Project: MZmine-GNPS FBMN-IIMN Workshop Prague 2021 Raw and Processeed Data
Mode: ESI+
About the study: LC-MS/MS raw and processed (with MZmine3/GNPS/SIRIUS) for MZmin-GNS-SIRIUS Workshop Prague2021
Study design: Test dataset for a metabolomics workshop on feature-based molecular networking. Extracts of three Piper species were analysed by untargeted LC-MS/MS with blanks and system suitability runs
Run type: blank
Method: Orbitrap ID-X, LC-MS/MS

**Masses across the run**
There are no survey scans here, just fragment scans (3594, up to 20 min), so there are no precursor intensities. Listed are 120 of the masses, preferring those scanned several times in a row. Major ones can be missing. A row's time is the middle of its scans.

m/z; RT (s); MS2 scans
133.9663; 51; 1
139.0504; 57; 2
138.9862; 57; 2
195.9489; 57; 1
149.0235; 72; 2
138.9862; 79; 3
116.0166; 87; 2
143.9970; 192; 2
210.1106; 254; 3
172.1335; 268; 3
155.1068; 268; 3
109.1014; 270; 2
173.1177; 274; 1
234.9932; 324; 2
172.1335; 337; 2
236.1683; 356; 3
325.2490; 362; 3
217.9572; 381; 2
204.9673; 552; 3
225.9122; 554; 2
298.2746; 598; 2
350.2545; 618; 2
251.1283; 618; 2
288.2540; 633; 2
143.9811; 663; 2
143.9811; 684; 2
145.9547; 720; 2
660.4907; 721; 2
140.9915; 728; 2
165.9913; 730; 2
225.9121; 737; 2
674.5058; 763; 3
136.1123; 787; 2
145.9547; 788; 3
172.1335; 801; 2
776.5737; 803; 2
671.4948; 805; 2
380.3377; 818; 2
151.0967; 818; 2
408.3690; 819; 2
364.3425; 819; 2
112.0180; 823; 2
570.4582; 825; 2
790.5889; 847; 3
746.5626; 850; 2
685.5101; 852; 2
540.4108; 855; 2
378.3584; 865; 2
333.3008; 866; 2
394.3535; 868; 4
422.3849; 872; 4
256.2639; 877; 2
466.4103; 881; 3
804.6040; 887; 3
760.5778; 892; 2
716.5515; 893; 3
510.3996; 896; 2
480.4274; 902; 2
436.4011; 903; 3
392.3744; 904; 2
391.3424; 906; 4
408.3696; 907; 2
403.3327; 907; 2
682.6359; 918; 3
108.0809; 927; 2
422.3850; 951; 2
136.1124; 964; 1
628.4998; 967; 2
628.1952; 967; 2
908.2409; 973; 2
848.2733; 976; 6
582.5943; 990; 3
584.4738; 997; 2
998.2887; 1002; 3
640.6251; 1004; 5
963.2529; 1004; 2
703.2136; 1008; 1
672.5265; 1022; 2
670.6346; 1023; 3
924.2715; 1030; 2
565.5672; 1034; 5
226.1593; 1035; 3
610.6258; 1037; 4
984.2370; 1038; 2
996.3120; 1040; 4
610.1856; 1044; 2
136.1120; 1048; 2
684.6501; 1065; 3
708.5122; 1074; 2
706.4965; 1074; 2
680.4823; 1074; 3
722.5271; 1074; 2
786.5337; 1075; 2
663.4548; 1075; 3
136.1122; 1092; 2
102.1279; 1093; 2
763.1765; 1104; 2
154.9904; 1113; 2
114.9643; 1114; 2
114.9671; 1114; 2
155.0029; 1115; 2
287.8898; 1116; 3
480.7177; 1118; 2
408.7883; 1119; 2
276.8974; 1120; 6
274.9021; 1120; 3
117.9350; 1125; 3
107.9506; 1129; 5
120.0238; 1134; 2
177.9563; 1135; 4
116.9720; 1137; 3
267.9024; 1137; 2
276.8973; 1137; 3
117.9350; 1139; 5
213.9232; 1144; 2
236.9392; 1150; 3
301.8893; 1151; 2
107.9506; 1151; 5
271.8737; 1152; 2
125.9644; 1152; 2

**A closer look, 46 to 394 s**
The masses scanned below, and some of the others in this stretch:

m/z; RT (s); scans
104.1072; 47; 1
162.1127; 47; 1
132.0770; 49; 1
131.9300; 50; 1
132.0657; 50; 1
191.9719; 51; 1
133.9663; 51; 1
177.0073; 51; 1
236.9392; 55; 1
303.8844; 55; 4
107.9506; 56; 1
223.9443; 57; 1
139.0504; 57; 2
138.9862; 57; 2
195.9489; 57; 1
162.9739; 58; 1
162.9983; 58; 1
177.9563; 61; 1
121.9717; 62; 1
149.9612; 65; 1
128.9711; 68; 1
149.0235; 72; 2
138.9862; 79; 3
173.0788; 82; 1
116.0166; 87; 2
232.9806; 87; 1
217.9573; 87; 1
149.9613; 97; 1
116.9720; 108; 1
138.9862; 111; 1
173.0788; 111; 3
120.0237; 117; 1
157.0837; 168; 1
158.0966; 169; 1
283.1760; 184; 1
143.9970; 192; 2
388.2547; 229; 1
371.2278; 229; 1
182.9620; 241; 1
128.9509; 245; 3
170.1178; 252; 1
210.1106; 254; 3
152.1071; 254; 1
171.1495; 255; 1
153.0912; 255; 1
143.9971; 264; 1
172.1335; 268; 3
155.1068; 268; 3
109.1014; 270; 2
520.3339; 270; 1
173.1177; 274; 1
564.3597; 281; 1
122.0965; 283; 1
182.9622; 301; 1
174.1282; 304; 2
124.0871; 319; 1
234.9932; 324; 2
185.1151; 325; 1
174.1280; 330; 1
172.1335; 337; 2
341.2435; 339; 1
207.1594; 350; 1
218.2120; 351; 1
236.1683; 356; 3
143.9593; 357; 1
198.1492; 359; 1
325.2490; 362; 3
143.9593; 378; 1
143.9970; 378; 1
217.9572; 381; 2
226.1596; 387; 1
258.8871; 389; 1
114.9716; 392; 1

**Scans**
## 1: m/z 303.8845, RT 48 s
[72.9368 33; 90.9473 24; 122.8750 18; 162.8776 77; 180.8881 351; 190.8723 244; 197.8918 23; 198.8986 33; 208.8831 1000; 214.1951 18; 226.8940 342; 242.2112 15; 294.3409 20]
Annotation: Likely inorganic or metal-containing ion.

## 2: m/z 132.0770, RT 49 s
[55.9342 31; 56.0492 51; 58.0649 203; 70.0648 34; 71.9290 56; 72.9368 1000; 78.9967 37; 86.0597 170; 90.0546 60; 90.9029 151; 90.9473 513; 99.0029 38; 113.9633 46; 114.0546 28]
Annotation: Tentative composition C4H10N3O2+. Some main peaks are unassigned, so the spectrum may be mixed.

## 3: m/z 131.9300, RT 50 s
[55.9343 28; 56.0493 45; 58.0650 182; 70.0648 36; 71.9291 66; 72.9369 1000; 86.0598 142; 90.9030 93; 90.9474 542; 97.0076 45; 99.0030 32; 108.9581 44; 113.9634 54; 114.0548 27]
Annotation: Likely inorganic or metal-containing ion.

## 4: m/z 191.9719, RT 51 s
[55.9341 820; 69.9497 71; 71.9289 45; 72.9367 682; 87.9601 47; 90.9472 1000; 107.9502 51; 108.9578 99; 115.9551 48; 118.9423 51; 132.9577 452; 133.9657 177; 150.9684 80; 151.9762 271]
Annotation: Likely inorganic or metal-containing ion.

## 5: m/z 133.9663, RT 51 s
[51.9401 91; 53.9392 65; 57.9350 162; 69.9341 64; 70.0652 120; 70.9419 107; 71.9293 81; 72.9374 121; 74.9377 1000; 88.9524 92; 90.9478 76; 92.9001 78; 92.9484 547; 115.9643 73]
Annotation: Likely inorganic or metal-containing ion.

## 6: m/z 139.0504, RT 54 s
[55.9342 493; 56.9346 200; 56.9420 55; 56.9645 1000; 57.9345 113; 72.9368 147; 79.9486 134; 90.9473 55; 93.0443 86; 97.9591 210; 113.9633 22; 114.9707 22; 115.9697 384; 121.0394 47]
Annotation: Likely formula C6H6N2O2 ([M+H]+, ion C6H7N2O2+). Some main peaks are unassigned, so the spectrum may be mixed.

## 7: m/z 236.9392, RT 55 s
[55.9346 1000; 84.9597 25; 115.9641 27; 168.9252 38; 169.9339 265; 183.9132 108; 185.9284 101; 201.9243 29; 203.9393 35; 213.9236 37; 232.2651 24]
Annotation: Likely inorganic or metal-containing ion.

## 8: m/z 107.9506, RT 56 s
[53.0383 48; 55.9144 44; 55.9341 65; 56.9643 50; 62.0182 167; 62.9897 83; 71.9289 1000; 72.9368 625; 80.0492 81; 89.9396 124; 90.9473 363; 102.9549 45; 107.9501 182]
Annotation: Likely inorganic or metal-containing ion.

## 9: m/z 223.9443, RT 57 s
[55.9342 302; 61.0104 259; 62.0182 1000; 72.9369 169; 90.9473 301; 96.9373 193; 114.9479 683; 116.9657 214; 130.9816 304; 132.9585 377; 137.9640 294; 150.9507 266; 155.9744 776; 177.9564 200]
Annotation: Likely inorganic or metal-containing ion.

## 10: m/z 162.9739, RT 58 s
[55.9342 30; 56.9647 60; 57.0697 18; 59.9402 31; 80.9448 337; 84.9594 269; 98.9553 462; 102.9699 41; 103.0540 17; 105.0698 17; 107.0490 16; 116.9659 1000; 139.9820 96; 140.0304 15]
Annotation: Likely inorganic or metal-containing ion.

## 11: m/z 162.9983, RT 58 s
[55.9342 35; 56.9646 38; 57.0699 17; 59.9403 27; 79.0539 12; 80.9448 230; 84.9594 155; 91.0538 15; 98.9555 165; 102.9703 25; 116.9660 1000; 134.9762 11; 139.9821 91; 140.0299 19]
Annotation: Likely inorganic or metal-containing ion.

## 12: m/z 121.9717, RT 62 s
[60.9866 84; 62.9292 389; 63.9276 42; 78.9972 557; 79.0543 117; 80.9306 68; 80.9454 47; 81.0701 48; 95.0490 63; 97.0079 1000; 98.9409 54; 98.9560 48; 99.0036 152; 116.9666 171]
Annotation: Unassigned.

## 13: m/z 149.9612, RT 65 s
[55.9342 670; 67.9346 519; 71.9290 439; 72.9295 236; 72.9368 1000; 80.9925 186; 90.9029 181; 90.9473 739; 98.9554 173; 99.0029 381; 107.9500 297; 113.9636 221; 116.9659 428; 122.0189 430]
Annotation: Likely inorganic or metal-containing ion.

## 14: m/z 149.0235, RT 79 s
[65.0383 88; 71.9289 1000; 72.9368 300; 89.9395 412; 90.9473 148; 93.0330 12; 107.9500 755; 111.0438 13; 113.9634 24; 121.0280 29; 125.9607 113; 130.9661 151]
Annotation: Likely inorganic or metal-containing ion.

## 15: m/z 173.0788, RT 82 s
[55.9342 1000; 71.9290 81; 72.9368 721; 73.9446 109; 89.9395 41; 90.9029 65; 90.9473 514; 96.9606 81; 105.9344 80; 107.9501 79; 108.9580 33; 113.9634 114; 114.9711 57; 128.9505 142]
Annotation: Likely inorganic or metal-containing ion.

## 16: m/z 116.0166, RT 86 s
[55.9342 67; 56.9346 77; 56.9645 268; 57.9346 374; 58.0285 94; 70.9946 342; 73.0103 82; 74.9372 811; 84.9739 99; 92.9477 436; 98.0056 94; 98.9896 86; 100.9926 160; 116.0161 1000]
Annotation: Likely inorganic or metal-containing ion.

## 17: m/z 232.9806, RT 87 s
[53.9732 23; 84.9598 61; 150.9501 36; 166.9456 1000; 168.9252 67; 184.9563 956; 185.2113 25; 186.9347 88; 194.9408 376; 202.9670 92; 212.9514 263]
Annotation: Likely inorganic or metal-containing ion.

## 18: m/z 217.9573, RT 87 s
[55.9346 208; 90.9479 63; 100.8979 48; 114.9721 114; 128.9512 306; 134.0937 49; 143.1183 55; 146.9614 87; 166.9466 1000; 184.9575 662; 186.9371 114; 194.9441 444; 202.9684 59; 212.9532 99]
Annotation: Likely inorganic or metal-containing ion.

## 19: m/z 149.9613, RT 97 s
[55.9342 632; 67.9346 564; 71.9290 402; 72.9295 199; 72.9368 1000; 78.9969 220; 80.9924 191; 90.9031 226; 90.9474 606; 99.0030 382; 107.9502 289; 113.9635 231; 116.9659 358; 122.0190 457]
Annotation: Likely inorganic or metal-containing ion.

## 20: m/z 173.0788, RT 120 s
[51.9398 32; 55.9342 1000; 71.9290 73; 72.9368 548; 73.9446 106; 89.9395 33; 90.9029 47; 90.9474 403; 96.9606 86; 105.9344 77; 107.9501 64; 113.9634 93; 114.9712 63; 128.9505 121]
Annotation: Likely inorganic or metal-containing ion.

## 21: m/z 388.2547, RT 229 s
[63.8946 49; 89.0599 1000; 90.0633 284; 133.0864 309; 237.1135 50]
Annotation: Likely Octaethylene glycol, OCCOCCOCCOCCOCCOCCOCCOCCO (C16H34O9, [M+NH4]+).
Peak assignments:
89.0599: C4H9O2+
133.0864: C6H13O3+
Structure candidates for C16H34O9 [M+NH4]+, most likely first:
83% Octaethylene glycol, OCCOCCOCCOCCOCCOCCOCCOCCO
17% other

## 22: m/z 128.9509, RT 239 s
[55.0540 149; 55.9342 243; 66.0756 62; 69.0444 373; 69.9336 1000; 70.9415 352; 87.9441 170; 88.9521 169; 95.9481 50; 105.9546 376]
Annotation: Likely inorganic or metal-containing ion.

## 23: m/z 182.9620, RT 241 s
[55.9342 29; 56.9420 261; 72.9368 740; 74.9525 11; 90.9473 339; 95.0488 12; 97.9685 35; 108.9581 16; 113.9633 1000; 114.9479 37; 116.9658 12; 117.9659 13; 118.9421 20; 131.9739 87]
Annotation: Likely inorganic or metal-containing ion.

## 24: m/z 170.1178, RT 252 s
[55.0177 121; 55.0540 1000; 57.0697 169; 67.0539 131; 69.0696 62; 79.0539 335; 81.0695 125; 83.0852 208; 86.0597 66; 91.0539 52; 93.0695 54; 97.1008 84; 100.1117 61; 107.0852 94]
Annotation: Ion formula C9H16NO2+; adduct and structure open.
Peak assignments:
55.0177: C3H3O+
55.0540: C4H7+
57.0697: C4H9+
67.0539: C5H7+
69.0696: C5H9+
79.0539: C6H7+ (loss of C3H9NO2)
81.0695: C6H9+ (loss of C3H7NO2)
83.0852: C6H11+ (loss of C3H5NO2)
86.0597: C4H8NO+ (loss of C5H8O)
91.0539: C7H7+
93.0695: C7H9+ (loss of C2H7NO2)
97.1008: C7H13+ (loss of C2H3NO2)
100.1117: C6H14N+ (loss of C3H2O2)
107.0852: C8H11+ (loss of CH5NO2)

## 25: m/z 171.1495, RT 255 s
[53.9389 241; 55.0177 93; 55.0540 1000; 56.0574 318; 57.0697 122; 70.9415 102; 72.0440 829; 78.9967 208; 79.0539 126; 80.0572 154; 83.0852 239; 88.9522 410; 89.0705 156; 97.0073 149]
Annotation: Likely formula C9H18N2O ([M+H]+, ion C9H19N2O+).
Peak assignments:
55.0177: C3H3O+
55.0540: C4H7+
57.0697: C4H9+
72.0440: C3H6NO+ (loss of C6H13N)
79.0539: C6H7+
83.0852: C6H11+ (loss of C3H8N2O)
89.0705: C3H9N2O+ (loss of C6H10)
Structure candidates for C9H18N2O [M+H]+, most likely first:
19% 3-Cyclohexyl-1,1-dimethylurea, CN(C)C(=O)NC1CCCCC1
81% other

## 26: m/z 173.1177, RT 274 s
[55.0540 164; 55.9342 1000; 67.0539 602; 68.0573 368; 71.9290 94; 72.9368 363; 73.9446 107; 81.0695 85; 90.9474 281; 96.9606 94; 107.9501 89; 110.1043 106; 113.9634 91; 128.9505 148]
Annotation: Likely formula C9H16O3 ([M+H]+, ion C9H17O3+). Some main peaks are unassigned, so the spectrum may be mixed.

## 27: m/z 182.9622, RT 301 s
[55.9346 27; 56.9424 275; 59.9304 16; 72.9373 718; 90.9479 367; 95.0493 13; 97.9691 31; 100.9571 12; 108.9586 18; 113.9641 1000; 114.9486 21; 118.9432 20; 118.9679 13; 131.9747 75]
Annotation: Likely inorganic or metal-containing ion.

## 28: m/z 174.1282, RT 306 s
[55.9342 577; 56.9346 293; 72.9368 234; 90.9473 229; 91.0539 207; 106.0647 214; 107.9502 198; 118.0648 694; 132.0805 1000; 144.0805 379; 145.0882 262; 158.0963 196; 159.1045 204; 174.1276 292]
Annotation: Likely formula C12H15N ([M+H]+, ion C12H16N+).
Peak assignments:
91.0539: C7H7+ (loss of C5H9N)
106.0647: C7H8N+ (loss of C5H8)
118.0648: C8H8N+ (loss of C4H8)
132.0805: C9H10N+ (loss of C3H6)
144.0805: C10H10N+ (loss of C2H6)
145.0882: C10H11N+•
158.0963: C11H12N+ (loss of CH4)
159.1045: C11H13N+•
174.1276: precursor
Structure candidates for C12H15N [M+H]+, most likely first:
46% 2,2,4-Trimethyl-1,2-dihydroquinoline, CC1=CC(C)(C)Nc2ccccc21
6% 2,2,3-trimethyl-1H-quinoline, CC1=Cc2ccccc2NC1(C)C
48% other

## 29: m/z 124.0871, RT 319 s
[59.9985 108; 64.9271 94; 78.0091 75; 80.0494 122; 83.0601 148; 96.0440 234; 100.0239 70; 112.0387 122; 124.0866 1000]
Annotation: Tentative composition C6H10N3+.

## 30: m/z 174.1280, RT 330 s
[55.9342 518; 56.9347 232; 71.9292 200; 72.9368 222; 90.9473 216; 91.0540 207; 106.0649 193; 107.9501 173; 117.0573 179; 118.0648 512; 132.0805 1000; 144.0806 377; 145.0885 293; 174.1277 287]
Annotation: Likely formula C12H15N ([M+H]+, ion C12H16N+).
Peak assignments:
91.0540: C7H7+ (loss of C5H9N)
106.0649: C7H8N+ (loss of C5H8)
117.0573: C8H7N+•
118.0648: C8H8N+ (loss of C4H8)
132.0805: C9H10N+ (loss of C3H6)
144.0806: C10H10N+ (loss of C2H6)
145.0885: C10H11N+•
174.1277: precursor
Structure candidates for C12H15N [M+H]+, most likely first:
46% 2,2,4-Trimethyl-1,2-dihydroquinoline, CC1=CC(C)(C)Nc2ccccc21
6% 2,2,3-trimethyl-1H-quinoline, CC1=Cc2ccccc2NC1(C)C
48% other

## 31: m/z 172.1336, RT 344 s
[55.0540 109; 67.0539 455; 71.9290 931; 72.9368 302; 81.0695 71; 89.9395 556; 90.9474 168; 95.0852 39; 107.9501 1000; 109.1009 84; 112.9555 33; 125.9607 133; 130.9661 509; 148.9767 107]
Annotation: Ion formula C9H18NO2+; adduct and structure open. This scan alone may not settle the call. Some main peaks are unassigned, so the spectrum may be mixed.

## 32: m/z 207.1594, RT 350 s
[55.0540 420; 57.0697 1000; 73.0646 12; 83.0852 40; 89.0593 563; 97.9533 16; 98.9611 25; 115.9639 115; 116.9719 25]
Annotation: Likely Triethylene glycol monobutyl ether, CCCCOCCOCCOCCO (C10H22O4, [M+H]+). Likely class: Organooxygen compounds.
Peak assignments:
55.0540: C4H7+
57.0697: C4H9+
83.0852: C6H11+
89.0593: C4H9O2+
Structure candidates for C10H22O4 [M+H]+, most likely first:
76% Triethylene glycol monobutyl ether, CCCCOCCOCCOCCO
24% other

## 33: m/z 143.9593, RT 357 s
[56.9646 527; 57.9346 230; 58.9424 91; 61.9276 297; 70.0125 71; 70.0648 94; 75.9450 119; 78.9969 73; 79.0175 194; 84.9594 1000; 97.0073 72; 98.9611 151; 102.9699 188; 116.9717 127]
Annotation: Likely inorganic or metal-containing ion.

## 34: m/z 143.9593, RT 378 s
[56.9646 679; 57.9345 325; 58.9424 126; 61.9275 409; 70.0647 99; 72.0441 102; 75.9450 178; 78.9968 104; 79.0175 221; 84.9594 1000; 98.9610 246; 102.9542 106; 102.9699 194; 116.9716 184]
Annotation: Likely inorganic or metal-containing ion.

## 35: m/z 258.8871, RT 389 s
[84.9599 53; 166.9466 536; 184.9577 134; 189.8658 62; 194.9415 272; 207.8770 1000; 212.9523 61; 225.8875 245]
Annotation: Likely inorganic or metal-containing ion.

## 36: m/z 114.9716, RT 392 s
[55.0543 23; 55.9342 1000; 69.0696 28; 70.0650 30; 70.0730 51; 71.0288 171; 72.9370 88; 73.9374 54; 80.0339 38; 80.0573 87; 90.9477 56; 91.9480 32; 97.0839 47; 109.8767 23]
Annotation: Likely iron adduct ion: FeC2H5NO+.

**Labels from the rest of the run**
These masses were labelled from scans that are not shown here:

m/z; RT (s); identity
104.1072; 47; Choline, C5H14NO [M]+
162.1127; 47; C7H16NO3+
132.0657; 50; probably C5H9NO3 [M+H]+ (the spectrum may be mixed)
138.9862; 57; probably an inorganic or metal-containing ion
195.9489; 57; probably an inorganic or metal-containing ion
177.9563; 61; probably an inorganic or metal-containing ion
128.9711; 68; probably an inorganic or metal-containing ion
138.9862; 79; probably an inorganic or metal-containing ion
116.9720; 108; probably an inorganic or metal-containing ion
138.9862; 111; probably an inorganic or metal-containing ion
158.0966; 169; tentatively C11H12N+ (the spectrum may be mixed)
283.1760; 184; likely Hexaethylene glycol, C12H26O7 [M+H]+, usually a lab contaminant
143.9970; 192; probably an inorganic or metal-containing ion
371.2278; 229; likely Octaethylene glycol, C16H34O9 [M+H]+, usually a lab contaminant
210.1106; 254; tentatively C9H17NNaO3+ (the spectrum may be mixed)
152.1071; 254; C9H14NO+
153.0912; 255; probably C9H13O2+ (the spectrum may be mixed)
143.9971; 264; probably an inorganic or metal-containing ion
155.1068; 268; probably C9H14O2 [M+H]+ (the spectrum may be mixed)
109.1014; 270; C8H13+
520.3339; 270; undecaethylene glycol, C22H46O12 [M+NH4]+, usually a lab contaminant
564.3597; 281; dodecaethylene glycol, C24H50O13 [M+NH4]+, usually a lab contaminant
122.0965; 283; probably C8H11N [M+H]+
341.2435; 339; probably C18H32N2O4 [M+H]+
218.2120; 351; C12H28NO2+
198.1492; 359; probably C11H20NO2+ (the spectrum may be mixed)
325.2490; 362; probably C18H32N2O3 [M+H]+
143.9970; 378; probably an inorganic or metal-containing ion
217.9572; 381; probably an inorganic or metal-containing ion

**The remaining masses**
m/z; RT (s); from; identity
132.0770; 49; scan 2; tentatively C4H10N3O2+ (the spectrum may be mixed)
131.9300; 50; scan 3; probably an inorganic or metal-containing ion
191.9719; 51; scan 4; probably an inorganic or metal-containing ion
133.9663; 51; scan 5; probably an inorganic or metal-containing ion
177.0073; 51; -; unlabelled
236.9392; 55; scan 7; probably an inorganic or metal-containing ion
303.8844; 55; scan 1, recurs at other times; probably an inorganic or metal-containing ion (perhaps background, or a peak's tail)
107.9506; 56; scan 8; probably an inorganic or metal-containing ion
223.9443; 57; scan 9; probably an inorganic or metal-containing ion
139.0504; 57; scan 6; probably C6H6N2O2 [M+H]+ (the spectrum may be mixed)
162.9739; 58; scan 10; probably an inorganic or metal-containing ion
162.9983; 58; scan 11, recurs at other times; probably an inorganic or metal-containing ion (perhaps background, or a peak's tail)
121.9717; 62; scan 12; unlabelled
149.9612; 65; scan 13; probably an inorganic or metal-containing ion
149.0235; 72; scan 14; probably an inorganic or metal-containing ion
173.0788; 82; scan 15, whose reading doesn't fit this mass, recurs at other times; unlabelled (perhaps background, or a peak's tail)
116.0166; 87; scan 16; probably an inorganic or metal-containing ion
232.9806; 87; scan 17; probably an inorganic or metal-containing ion
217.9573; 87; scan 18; probably an inorganic or metal-containing ion
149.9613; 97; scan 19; probably an inorganic or metal-containing ion
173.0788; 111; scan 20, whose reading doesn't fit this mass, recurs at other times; unlabelled (perhaps background, or a peak's tail)
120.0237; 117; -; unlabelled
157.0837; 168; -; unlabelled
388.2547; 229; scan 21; likely Octaethylene glycol, C16H34O9 [M+NH4]+, usually a lab contaminant
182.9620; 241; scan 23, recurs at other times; probably an inorganic or metal-containing ion (perhaps background, or a peak's tail)
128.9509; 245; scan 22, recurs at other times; probably an inorganic or metal-containing ion (perhaps background, or a peak's tail)
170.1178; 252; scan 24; C9H16NO2+
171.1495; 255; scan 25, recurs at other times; probably C9H18N2O [M+H]+ (perhaps background, or a peak's tail)
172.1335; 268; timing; probably [M+NH4]+ of the molecule that gives 155.1068 (C9H14O2)
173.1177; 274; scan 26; probably C9H16O3 [M+H]+ (the spectrum may be mixed)
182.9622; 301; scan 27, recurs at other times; probably an inorganic or metal-containing ion (perhaps background, or a peak's tail)
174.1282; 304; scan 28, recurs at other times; probably C12H15N [M+H]+ (perhaps background, or a peak's tail)
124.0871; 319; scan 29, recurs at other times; tentatively C6H10N3+ (perhaps background, or a peak's tail)
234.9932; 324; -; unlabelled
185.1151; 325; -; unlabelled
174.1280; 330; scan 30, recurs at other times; probably C12H15N [M+H]+ (perhaps background, or a peak's tail)
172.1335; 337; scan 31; probably C9H18NO2+ (the spectrum may be mixed)
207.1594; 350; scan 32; likely Triethylene glycol monobutyl ether, C10H22O4 [M+H]+, usually a lab contaminant
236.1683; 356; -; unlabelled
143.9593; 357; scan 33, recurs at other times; probably an inorganic or metal-containing ion (perhaps background, or a peak's tail)
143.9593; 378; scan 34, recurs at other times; probably an inorganic or metal-containing ion (perhaps background, or a peak's tail)
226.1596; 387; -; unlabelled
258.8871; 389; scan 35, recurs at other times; probably an inorganic or metal-containing ion (perhaps background, or a peak's tail)
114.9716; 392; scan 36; probably an iron adduct ion

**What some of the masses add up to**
- At 268 s, 2 masses probably come from one molecule, C9H14O2: 155.1068 [M+H]+ and 172.1335 [M+NH4]+.